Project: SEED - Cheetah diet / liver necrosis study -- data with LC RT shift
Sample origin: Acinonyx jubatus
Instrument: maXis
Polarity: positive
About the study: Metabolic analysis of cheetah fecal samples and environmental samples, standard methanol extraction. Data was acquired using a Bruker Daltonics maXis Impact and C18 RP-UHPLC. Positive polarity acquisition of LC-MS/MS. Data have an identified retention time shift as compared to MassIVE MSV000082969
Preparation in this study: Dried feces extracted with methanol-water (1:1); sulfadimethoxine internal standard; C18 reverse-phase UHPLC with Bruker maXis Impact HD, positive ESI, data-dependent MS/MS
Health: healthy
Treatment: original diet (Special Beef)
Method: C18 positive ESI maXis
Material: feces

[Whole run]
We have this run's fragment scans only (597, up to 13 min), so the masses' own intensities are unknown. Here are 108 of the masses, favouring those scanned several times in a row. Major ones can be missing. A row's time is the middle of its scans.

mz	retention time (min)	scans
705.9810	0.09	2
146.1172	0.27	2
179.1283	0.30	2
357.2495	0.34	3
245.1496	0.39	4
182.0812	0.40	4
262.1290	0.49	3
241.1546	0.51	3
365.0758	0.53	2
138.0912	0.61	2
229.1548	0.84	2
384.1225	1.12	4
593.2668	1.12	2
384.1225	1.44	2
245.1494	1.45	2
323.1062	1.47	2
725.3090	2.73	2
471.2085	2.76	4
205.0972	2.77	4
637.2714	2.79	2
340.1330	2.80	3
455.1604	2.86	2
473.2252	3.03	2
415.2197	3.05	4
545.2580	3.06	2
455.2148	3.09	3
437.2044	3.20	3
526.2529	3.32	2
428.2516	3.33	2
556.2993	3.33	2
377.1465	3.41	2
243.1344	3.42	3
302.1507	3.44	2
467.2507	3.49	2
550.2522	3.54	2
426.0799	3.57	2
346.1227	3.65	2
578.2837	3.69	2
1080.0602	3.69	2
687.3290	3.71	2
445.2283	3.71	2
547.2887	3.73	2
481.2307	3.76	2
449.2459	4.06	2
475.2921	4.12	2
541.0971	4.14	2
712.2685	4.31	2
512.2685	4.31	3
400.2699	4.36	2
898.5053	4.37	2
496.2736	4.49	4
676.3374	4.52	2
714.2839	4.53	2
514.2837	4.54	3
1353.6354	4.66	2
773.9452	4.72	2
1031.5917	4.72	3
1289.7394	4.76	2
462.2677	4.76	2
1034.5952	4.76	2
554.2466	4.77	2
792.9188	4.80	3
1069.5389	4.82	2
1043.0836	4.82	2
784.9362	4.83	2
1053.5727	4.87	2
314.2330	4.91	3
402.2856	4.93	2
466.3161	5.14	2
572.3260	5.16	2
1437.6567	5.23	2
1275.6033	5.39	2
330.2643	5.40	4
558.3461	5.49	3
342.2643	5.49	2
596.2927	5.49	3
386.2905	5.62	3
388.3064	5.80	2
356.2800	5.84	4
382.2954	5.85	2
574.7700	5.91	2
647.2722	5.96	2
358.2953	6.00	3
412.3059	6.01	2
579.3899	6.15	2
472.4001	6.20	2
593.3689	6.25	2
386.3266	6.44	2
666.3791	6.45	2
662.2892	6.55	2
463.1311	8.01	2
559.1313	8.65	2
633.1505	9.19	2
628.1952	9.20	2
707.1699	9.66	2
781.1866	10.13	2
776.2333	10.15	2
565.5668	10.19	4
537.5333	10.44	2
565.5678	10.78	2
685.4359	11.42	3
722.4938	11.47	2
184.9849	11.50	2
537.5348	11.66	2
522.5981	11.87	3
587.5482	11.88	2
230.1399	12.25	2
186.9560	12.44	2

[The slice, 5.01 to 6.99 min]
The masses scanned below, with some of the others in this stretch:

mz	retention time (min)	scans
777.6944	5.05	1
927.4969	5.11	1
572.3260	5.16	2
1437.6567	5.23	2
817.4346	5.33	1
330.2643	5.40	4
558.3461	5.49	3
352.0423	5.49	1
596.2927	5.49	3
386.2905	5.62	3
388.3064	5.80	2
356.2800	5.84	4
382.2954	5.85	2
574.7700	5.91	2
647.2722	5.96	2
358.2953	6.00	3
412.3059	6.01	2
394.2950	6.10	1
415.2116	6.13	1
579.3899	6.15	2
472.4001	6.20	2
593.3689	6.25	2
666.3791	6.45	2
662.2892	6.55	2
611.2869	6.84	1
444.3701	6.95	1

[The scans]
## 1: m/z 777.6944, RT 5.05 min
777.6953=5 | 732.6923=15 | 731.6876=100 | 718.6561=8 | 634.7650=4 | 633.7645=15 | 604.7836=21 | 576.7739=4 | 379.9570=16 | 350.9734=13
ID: Composition C47H94NaO6+; not identified further. Class: Carboxylic acids and derivatives.
Assigned peaks: 731.6876 C46H92NaO4+ (CH2O2 lost); 777.6953 C47H94NaO6+ precursor

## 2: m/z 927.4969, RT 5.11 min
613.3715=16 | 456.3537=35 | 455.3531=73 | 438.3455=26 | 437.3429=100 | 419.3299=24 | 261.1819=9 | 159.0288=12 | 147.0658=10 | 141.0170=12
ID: Likely formula C47H74O18 ([M+H]+, ion C47H75O18+). Class: Prenol lipids.
Assigned peaks: 147.0658 C6H11O4+; 159.0288 C6H7O5+; 419.3299 C30H43O+; 437.3429 C30H45O2+; 455.3531 C30H47O3+; 613.3715 C36H53O8+

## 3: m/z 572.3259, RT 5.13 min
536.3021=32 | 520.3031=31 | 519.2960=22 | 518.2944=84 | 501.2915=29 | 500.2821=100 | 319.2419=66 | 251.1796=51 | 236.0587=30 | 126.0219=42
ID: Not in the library, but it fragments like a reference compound (CC(CCC(O)C(C)C(=O)NCCS(=O)(=O)O)C1CCC2C3C(O)CC4CC(O)CCC4(C)C3CC(O)C12C) offset by -2.0157 = -H2. 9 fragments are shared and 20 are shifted. That gives C29H49NO8S ([M+H]+). Probably two fewer hydrogens (one more ring or double bond); the site is not known. Treat the relationship as a lead only.
Assigned peaks: 126.0219 C2H8NO3S+; 236.0587 C8H14NO5S+; 251.1796 C19H23+; 500.2821 C29H42NO4S+; 501.2915 C29H43NO4S+•; 518.2944 C29H44NO5S+ (3 H2O lost); 536.3021 C29H46NO6S+ (2 H2O lost)

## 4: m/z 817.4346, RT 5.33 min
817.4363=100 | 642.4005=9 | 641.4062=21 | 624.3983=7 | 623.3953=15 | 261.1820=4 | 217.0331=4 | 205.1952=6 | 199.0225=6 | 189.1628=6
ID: Tentatively Wedelin, CC1(C)CCC2(C(=O)OC3OC(CO)C(O)C(O)C3O)CCC3(C)C(=CCC4C5(C)CCC(OC6OC(C(=O)O)C(O)C(O)C6O)C(C)(C)C5CCC43C)C2C1 or a related isomer (C42H66O14, [M+Na]+).
Assigned peaks: 189.1628 C14H21+; 205.1952 C15H25+; 261.1820 C15H26NaO2+; 641.4062 C38H57O8+; 817.4363 C42H66NaO14+ precursor
Candidates for C42H66O14 [M+Na]+, with the chance of each: Wedelin, CC1(C)CCC2(C(=O)OC3OC(CO)C(O)C(O)C3O)CCC3(C)C(=CCC4C5(C)CCC(OC6OC(C(=O)O)C(O)C(O)C6O)C(C)(C)C5CCC43C)C2C1 (0.06); CC1CCC2(C(=O)OC3OC(CO)C(O)C(O)C3O)CCC3(C)C(=CCC4C5(C)CCC(OC6OC(C(=O)O)C(O)C(O)C6O)C(C)(C)C5CCC43C)C2C1C (0.04); none of these (0.90)

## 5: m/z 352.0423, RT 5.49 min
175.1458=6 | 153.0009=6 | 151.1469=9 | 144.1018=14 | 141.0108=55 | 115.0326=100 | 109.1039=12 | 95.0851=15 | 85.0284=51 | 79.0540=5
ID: Likely Meloxicam, Cc1cnc(NC(=O)C2=C(O)c3ccccc3S(=O)(=O)N2C)s1 (C14H13N3O4S2, [M+H]+). Class: Benzothiazines.
Assigned peaks: 79.0540 C6H7+; 85.0284 C4H5O2+; 115.0326 C4H7N2S+ from *Nc1ncc(C)s1; 141.0108 C5H5N2OS+ from *C(=O)Nc1ncc(C)s1; 153.0009 C7H5O2S+
Candidates for C14H13N3O4S2 [M+H]+, with the chance of each: Meloxicam, Cc1cnc(NC(=O)C2=C(O)c3ccccc3S(=O)(=O)N2C)s1 (0.82); CN1C(C(=O)N=c2sccn2C)=C(O)c2ccccc2S1(=O)=O (in silico) (0.03); none of these (0.15)

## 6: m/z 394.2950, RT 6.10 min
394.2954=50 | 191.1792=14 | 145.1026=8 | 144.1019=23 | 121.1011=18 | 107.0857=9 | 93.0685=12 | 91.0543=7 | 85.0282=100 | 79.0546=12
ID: Composition C23H40NO4+; not identified further. Class: Fatty Acyls.
Assigned peaks: 79.0546 C6H7+; 85.0282 C4H5O2+; 91.0543 C7H7+; 107.0857 C8H11+; 121.1011 C9H13+; 144.1019 C7H14NO2+; 191.1792 C14H23+; 394.2954 C23H40NO4+ precursor

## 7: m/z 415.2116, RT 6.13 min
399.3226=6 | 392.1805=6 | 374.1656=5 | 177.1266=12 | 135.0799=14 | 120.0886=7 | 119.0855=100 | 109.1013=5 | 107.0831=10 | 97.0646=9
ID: Composition C24H31O6+; not identified further.
Assigned peaks: 97.0646 C6H9O+; 109.1013 C8H13+; 119.0855 C9H11+; 135.0799 C9H11O+; 177.1266 C12H17O+

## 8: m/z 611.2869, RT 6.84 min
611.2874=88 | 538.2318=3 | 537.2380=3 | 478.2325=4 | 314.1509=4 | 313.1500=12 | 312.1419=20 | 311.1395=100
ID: Likely formula C35H38N4O6 ([M+H]+, ion C35H39N4O6+). Class: Tetrapyrroles and derivatives.
Assigned peaks: 311.1395 C18H19N2O3+; 313.1500 C13H21N4O5+; 478.2325 C27H32N3O5+; 611.2874 C35H39N4O6+ precursor

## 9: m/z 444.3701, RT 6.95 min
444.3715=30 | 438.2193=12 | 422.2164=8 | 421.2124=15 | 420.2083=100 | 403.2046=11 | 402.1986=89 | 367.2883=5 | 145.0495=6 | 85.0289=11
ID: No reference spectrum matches. No formula scored well. Small ions: 145.0495 C6H9O4+, 85.0289 C4H5O2+.

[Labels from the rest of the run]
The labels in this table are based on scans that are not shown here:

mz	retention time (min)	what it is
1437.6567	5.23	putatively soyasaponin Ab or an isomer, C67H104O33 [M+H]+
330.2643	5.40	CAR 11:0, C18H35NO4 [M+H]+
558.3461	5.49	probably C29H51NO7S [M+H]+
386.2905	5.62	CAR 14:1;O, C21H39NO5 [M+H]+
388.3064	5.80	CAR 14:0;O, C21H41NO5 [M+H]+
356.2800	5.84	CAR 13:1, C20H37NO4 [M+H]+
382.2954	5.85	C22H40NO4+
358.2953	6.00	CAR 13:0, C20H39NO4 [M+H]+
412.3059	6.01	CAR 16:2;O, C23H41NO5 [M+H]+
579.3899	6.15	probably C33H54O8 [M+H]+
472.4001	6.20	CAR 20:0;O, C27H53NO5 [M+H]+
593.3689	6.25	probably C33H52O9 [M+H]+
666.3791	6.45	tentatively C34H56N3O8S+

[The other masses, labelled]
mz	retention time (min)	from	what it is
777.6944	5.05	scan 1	C47H94NaO6+
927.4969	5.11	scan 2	probably C47H74O18 [M+H]+
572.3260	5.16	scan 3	probably C29H49NO8S [M+H]+
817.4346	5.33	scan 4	tentatively Wedelin or an isomer, C42H66O14 [M+Na]+
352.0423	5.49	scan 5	likely Meloxicam, C14H13N3O4S2 [M+H]+
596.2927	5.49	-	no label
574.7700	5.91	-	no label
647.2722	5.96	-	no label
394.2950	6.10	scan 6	C23H40NO4+
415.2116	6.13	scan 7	C24H31O6+
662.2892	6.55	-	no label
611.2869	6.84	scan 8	probably C35H38N4O6 [M+H]+
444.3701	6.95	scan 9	no label